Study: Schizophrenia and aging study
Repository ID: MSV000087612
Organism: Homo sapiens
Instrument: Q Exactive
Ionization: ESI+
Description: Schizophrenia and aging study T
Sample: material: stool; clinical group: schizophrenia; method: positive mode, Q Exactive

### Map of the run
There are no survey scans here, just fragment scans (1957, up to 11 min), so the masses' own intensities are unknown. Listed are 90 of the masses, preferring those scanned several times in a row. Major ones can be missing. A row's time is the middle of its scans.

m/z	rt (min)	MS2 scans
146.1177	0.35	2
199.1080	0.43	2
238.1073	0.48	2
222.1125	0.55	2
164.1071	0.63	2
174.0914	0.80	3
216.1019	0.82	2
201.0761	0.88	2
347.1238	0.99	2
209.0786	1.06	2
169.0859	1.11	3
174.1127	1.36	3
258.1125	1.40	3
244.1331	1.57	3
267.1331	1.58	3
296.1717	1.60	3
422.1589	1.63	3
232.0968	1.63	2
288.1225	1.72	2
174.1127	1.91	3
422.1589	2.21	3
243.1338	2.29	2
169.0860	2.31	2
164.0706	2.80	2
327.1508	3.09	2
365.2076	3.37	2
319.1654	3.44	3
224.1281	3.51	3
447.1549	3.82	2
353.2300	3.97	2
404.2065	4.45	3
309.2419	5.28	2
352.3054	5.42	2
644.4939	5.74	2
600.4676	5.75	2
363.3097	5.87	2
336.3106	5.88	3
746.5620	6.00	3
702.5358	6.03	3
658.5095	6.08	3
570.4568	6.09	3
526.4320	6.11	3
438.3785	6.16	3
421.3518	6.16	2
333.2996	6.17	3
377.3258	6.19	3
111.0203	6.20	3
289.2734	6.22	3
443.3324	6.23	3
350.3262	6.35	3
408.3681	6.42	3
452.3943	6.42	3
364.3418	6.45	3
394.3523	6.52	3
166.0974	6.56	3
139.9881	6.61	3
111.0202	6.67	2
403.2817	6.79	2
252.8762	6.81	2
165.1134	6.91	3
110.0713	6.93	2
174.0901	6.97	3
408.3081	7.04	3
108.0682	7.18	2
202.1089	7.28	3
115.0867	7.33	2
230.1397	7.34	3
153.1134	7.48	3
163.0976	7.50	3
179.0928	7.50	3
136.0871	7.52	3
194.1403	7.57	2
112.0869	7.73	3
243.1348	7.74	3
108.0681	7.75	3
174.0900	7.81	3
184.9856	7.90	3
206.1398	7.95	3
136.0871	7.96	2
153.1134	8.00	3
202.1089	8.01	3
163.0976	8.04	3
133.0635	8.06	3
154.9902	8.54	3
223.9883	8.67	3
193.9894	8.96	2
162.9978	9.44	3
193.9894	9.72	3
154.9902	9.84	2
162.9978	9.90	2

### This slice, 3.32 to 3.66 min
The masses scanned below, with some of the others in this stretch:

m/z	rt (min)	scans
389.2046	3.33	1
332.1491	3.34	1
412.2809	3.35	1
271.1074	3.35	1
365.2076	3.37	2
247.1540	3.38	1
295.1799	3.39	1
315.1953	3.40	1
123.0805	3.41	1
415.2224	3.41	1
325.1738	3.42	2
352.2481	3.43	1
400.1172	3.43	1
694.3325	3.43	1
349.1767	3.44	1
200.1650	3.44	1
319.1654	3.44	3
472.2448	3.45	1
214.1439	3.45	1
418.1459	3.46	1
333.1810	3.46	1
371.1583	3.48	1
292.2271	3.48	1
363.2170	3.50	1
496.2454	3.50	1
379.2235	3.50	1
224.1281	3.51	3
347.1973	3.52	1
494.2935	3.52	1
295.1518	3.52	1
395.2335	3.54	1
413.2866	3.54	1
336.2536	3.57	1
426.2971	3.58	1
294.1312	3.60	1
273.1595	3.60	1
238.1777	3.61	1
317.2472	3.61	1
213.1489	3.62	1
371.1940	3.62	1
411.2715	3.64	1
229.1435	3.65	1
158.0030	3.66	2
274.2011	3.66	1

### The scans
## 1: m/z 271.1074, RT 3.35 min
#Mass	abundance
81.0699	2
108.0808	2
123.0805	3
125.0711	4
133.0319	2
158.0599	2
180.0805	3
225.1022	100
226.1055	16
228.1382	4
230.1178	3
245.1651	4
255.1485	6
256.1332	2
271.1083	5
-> Ion formula probably C15H15N2O3+. Confidence 0.73.
Candidates for C15H14N2O3 [M+H]+, with the chance of each:
Cuscutamine, O=C(O)C1Cc2c([nH]c3ccccc23)C2CCC(=O)N12 (0.13)
2-(but-2-ynoylamino)-3-(1H-indol-3-yl)propanoic acid, CC#CC(=O)NC(Cc1c[nH]c2ccccc12)C(=O)O (0.09)
not listed (0.78)
Fragment ions:
271.1083 C15H15N2O3+ precursor
225.1022 C14H13N2O+ (CH2O2 lost)
125.0711 C6H9N2O+

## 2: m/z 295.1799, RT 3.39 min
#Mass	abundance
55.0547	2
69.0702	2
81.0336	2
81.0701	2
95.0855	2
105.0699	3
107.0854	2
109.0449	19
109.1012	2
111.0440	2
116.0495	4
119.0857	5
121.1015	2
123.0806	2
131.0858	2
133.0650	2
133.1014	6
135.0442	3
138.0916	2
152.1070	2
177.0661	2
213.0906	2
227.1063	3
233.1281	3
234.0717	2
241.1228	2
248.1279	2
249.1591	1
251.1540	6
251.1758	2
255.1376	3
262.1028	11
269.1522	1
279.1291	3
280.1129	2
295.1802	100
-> Ion formula probably C19H23N2O+. This ion alone may not settle the call.

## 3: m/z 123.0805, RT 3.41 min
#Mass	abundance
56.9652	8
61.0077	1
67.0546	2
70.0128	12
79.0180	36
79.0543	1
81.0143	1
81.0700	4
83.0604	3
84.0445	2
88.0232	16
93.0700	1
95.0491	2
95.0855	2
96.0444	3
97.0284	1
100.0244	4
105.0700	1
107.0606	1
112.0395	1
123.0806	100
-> Ion C8H11O+, likely [M+H]+ of C8H10O; structure open. Confidence 0.99.
Fragment ions:
123.0806 C8H11O+ precursor
95.0855 C7H11+ (CO lost)
95.0491 C6H7O+ (C2H4 lost)
81.0700 C6H9+ (C2H2O lost)
79.0180 C5H3O+ (C3H8 lost)
67.0546 C5H7+ (C3H4O lost)

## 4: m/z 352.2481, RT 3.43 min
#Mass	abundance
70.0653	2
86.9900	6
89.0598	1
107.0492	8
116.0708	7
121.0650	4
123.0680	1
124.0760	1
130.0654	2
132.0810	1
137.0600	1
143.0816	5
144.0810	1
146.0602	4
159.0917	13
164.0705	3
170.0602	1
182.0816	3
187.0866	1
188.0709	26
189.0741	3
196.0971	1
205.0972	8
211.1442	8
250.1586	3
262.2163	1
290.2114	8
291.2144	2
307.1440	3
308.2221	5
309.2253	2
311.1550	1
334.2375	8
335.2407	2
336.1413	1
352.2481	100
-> Ion formula C20H34NO4+; adduct and structure open. A better scan would help confirm this. Confidence 0.91.
Fragment ions:
352.2481 C20H34NO4+ precursor
334.2375 C20H32NO3+ (H2O lost)
308.2221 C18H30NO3+ (C2H4O lost)
290.2114 C18H28NO2+ (C2H6O2 lost)
262.2163 C17H28NO+ (C3H6O3 lost)
250.1586 C18H20N+
188.0709 C11H10NO2+
182.0816 C9H12NO3+
170.0602 C11H8NO+
164.0705 C9H10NO2+
146.0602 C9H8NO+
144.0810 C10H10N+
137.0600 C8H9O2+
132.0810 C9H10N+
130.0654 C9H8N+
121.0650 C8H9O+
116.0708 C5H10NO2+
107.0492 C7H7O+
70.0653 C4H8N+

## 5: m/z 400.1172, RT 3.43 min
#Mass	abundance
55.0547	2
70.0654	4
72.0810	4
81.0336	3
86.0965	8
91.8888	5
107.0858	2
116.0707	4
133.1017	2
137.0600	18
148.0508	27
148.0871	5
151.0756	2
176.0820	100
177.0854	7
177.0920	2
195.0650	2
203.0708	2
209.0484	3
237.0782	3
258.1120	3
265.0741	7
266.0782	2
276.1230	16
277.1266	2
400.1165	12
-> Ion formula probably C19H19ClN5O3+. Confidence 0.60.
Candidates for C19H18ClN5O3 [M+H]+, with the chance of each:
O=C1C(=O)N(c2cccc(Cl)c2)CCN1CCCn1nc2ccccn2c1=O (0.29)
not listed (0.71)
Fragment ions:
400.1165 C19H19ClN5O3+ precursor
276.1230 C13H16N4O3+•
265.0741 C13H14ClN2O2+
176.0820 C9H10N3O+
148.0871 C8H10N3+
148.0508 C7H6N3O+
137.0600 C8H9O2+
86.0965 C5H12N+

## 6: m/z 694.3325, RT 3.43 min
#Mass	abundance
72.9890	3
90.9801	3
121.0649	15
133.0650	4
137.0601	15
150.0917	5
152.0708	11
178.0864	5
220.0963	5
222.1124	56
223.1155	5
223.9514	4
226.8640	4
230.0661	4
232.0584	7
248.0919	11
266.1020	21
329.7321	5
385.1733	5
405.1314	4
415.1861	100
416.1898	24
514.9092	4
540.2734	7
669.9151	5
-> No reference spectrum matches. Formula: undetermined. Low-mass fragments fit 152.0708 C8H10NO2+, 137.0601 C8H9O2+, 121.0649 C8H9O+.

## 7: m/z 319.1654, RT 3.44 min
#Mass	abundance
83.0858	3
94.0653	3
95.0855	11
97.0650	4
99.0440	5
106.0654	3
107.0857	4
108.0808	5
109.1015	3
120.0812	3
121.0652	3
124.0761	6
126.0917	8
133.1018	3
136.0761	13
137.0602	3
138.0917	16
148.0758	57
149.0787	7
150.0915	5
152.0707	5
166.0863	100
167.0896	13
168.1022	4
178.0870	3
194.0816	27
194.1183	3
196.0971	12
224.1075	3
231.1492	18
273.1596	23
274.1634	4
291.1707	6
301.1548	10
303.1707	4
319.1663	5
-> Ion C17H23N2O4+, likely [M+H]+ of C17H22N2O4; structure open. Confidence 0.78.
Fragment ions:
319.1663 C17H23N2O4+ precursor
301.1548 C17H21N2O3+ (H2O lost)
291.1707 C16H23N2O3+ (CO lost)
273.1596 C16H21N2O2+ (CH2O2 lost)
231.1492 C14H19N2O+ (C3H4O3 lost)
196.0971 C10H14NO3+
194.0816 C10H12NO3+
166.0863 C9H12NO2+
152.0707 C8H10NO2+
150.0915 C9H12NO+
148.0758 C9H10NO+
138.0917 C8H12NO+
136.0761 C8H10NO+
126.0917 C7H12NO+
124.0761 C7H10NO+
108.0808 C7H10N+
107.0857 C8H11+
99.0440 C5H7O2+
95.0855 C7H11+

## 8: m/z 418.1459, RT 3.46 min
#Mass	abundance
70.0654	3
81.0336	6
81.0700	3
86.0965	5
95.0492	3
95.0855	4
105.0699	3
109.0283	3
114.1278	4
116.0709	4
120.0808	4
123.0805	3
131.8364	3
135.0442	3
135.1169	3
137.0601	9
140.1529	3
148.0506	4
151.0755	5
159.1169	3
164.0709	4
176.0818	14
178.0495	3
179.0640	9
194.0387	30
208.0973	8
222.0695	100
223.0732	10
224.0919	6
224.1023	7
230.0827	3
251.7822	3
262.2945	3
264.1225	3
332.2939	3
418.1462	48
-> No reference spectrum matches. Tentative formulas, best first: C17H28N3O5S2+, score 0.21. Low-mass fragments fit 137.0601 C8H9O2+, 86.0965 C5H12N+, 81.0336 C5H5O+.

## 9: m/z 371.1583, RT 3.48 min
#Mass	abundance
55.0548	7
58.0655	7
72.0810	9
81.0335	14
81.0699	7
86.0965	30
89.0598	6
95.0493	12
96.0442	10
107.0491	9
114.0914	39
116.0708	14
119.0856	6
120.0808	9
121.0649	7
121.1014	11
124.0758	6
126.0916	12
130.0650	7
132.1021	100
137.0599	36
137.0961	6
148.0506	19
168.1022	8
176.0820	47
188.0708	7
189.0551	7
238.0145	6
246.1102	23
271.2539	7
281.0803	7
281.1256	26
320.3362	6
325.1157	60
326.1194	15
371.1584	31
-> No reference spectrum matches. Formula: undetermined. Mass differences fit C2H6O to 325.1157. Low-mass fragments fit 168.1022 C9H14NO2+, 137.0961 C9H13O+, 132.1021 C6H14NO2+, 130.0650 C9H8N+, 126.0916 C7H12NO+, 124.0758 C7H10NO+, 121.1014 C9H13+, 121.0649 C8H9O+, 120.0808 C8H10N+, 119.0856 C9H11+, 116.0708 C5H10NO2+, 114.0914 C6H12NO+, 107.0491 C7H7O+, 96.0442 C5H6NO+, 95.0493 C6H7O+, 89.0598 C4H9O2+, 86.0965 C5H12N+, 81.0699 C6H9+, 81.0335 C5H5O+, 72.0810 C4H10N+, 58.0655 C3H8N+, 55.0548 C4H7+. Often a marker: 86.0965 (leucine or isoleucine immonium); isomers are possible.

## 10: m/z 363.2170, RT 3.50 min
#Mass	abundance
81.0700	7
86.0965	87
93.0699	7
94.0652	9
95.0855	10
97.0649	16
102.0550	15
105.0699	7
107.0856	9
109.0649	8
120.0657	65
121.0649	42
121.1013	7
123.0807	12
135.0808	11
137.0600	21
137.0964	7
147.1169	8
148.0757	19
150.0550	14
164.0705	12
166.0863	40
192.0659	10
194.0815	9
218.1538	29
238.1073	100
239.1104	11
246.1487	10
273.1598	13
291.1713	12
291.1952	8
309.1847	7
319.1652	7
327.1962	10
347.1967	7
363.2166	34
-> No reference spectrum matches. Formula: undetermined. Mass differences fit 2 H2O to 327.1962. Low-mass fragments fit 147.1169 C11H15+, 137.0964 C9H13O+, 137.0600 C8H9O2+, 135.0808 C9H11O+, 123.0807 C8H11O+, 121.1013 C9H13+, 121.0649 C8H9O+, 120.0657 C4H10NO3+, 109.0649 C7H9O+, 107.0856 C8H11+, 105.0699 C8H9+, 102.0550 C4H8NO2+, 97.0649 C6H9O+, 95.0855 C7H11+, 94.0652 C6H8N+, 93.0699 C7H9+, 86.0965 C5H12N+, 81.0700 C6H9+. Often a marker: 86.0965 (leucine or isoleucine immonium); isomers are possible.

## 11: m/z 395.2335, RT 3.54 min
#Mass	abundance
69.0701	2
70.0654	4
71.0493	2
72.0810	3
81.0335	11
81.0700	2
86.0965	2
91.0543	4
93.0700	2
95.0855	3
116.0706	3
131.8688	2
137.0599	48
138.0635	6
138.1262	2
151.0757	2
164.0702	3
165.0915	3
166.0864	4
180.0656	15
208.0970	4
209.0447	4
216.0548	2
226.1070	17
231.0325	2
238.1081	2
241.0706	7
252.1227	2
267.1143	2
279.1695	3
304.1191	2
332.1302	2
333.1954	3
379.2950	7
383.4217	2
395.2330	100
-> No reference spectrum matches. Formula: undetermined. Low-mass fragments fit 165.0915 C10H13O2+, 137.0599 C8H9O2+, 116.0706 C5H10NO2+, 95.0855 C7H11+, 93.0700 C7H9+, 91.0543 C7H7+, 81.0335 C5H5O+, 72.0810 C4H10N+, 70.0654 C4H8N+.

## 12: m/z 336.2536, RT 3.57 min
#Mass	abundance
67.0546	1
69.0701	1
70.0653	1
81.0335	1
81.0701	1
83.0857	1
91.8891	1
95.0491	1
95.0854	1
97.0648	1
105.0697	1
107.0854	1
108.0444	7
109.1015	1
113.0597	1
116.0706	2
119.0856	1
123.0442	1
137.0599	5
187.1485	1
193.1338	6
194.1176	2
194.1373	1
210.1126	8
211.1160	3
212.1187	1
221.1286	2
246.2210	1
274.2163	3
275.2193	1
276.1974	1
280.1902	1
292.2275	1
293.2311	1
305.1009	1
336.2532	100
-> Ion formula probably C20H34NO3+. Confidence 0.87.
Fragment ions:
336.2532 C20H34NO3+ precursor
292.2275 C18H30NO2+ (C2H4O lost)
280.1902 C16H26NO3+ (C4H8 lost)
274.2163 C18H28NO+ (C2H6O2 lost)
246.2210 C17H28N+ (C3H6O3 lost)
210.1126 C11H16NO3+
194.1176 C11H16NO2+
187.1485 C14H19+
137.0599 C8H9O2+
123.0442 C7H7O2+
119.0856 C9H11+
116.0706 C5H10NO2+
113.0597 C6H9O2+
109.1015 C8H13+
108.0444 C6H6NO+
107.0854 C8H11+
105.0697 C8H9+
97.0648 C6H9O+
95.0854 C7H11+
95.0491 C6H7O+
83.0857 C6H11+
81.0701 C6H9+
81.0335 C5H5O+
70.0653 C4H8N+
69.0701 C5H9+
67.0546 C5H7+

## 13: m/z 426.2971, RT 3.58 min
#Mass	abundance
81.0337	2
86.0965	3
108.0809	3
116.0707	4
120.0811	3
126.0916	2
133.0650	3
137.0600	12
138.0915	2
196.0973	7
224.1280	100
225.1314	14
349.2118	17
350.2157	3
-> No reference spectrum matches. Tentative formulas, best first: C22H40N3O5+, score 0.12; C20H45NO6P+, score 0.11. Low-mass fragments fit 137.0600 C8H9O2+.

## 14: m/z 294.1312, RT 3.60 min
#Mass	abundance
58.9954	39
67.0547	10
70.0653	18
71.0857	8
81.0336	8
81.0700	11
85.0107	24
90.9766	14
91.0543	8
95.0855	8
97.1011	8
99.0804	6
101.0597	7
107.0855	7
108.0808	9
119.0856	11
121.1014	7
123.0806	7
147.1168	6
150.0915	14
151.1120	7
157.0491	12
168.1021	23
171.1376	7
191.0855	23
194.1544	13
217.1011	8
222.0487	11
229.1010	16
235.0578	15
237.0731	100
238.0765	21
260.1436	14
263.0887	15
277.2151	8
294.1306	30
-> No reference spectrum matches. Tentative formulas, best first: C19H20NS+, score 0.23. Mass differences fit CH5N to 263.0887, H2S to 260.1436, C3H9N to 235.0578. Low-mass fragments fit 151.1120 C10H15O+, 150.0915 C9H12NO+, 123.0806 C8H11O+, 121.1014 C9H13+, 119.0856 C9H11+, 108.0808 C7H10N+, 107.0855 C8H11+, 101.0597 C5H9O2+, 99.0804 C6H11O+, 97.1011 C7H13+, 95.0855 C7H11+, 91.0543 C7H7+, 81.0700 C6H9+, 81.0336 C5H5O+, 71.0857 C5H11+, 70.0653 C4H8N+, 67.0547 C5H7+. Often a marker: 70.0653 (proline immonium); isomers are possible.

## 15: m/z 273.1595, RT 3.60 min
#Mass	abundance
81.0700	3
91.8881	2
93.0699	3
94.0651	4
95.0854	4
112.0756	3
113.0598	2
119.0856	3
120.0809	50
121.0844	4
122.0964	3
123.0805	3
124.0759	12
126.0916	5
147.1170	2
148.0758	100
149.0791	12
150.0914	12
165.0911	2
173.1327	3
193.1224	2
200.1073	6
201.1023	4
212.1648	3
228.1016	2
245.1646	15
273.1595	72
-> Precursor ion composition C16H21N2O2+; no structure assigned.
Fragment ions:
273.1595 C16H21N2O2+ precursor
245.1646 C15H21N2O+ (CO lost)
201.1023 C12H13N2O+ (C4H8O lost)
200.1073 C13H14NO+ (C3H7NO lost)
150.0914 C9H12NO+
148.0758 C9H10NO+
126.0916 C7H12NO+
124.0759 C7H10NO+
120.0809 C8H10N+

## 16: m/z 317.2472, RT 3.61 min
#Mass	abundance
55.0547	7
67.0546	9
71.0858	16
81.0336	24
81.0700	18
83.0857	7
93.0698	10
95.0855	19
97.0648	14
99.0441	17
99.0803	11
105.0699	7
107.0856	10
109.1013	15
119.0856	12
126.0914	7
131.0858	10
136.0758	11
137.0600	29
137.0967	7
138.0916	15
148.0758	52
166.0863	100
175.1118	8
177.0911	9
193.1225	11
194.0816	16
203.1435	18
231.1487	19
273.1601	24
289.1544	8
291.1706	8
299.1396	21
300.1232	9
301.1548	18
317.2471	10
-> Ion formula probably C21H33O2+. This spectrum alone may not be enough to confirm it. Much of the strong signal is not assigned to this ion.

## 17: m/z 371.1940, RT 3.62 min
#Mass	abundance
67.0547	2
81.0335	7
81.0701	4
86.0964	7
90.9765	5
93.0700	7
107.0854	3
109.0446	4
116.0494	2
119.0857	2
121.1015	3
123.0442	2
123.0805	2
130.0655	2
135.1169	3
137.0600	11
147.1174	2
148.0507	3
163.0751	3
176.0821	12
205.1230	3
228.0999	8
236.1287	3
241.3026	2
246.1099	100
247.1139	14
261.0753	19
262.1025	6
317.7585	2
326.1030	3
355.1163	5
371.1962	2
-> Ion formula probably C19H28N2NaO4+. Confidence 0.55.
Fragment ions:
371.1962 C19H28N2NaO4+ precursor
246.1099 C12H17NNaO3+
228.0999 C12H15NNaO2+
137.0600 C8H9O2+
93.0700 C7H9+
86.0964 C5H12N+
81.0701 C6H9+
81.0335 C5H5O+

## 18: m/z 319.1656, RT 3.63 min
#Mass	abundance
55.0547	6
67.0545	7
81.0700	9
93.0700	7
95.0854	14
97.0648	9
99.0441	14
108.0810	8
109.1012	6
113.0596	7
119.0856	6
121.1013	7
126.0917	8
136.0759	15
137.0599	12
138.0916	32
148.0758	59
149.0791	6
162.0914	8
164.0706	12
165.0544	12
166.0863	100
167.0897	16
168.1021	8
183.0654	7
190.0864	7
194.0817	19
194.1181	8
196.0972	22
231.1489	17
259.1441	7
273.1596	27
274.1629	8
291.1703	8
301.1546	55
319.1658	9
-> Ion C17H23N2O4+, likely [M+H]+ of C17H22N2O4; structure open. Confidence 0.78.
Fragment ions:
319.1658 C17H23N2O4+ precursor
301.1546 C17H21N2O3+ (H2O lost)
291.1703 C16H23N2O3+ (CO lost)
273.1596 C16H21N2O2+ (CH2O2 lost)
259.1441 C15H19N2O2+ (C2H4O2 lost)
231.1489 C14H19N2O+ (C3H4O3 lost)
196.0972 C10H14NO3+
194.1181 C11H16NO2+
194.0817 C10H12NO3+
190.0864 C11H12NO2+
183.0654 C9H11O4+
168.1021 C9H14NO2+
166.0863 C9H12NO2+
165.0544 C9H9O3+
164.0706 C9H10NO2+
162.0914 C10H12NO+
148.0758 C9H10NO+
138.0916 C8H12NO+
137.0599 C8H9O2+
136.0759 C8H10NO+
126.0917 C7H12NO+
121.1013 C9H13+
119.0856 C9H11+
113.0596 C6H9O2+
109.1012 C8H13+
108.0810 C7H10N+
99.0441 C5H7O2+
97.0648 C6H9O+
95.0854 C7H11+
93.0700 C7H9+
81.0700 C6H9+
67.0545 C5H7+
55.0547 C4H7+

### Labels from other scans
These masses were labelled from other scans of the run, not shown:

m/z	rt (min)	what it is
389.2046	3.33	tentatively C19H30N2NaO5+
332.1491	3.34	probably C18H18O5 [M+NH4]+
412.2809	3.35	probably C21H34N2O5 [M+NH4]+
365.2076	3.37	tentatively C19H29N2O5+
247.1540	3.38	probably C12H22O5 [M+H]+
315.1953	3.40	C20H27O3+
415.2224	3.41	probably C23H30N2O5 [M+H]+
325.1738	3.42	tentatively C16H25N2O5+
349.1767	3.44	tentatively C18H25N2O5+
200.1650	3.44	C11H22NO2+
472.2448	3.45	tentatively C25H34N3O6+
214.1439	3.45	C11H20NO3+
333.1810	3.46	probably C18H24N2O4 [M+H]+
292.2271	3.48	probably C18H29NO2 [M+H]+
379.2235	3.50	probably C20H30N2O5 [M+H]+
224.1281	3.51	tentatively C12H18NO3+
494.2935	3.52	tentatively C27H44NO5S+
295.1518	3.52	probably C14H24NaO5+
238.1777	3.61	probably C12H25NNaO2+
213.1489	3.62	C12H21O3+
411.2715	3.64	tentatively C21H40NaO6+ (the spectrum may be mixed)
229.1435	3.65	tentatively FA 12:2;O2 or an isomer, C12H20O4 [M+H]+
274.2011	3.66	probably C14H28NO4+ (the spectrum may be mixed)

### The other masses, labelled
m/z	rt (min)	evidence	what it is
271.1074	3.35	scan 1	tentatively C15H15N2O3+
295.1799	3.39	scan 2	tentatively C19H23N2O+
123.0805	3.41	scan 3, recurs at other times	probably C8H10O [M+H]+ (perhaps background, or a peak's tail)
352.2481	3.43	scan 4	probably C20H34NO4+
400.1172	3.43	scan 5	tentatively C19H19ClN5O3+
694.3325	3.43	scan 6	no label
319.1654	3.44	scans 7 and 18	probably C17H22N2O4 [M+H]+
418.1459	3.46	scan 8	no label
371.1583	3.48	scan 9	no label
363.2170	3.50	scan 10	no label
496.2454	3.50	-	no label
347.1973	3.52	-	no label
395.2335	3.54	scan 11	no label
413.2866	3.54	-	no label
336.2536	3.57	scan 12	tentatively C20H34NO3+
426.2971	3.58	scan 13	no label
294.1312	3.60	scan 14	no label
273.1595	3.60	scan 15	C16H21N2O2+
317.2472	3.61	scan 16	tentatively C21H33O2+ (the spectrum may be mixed)
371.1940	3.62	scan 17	tentatively C19H28N2NaO4+
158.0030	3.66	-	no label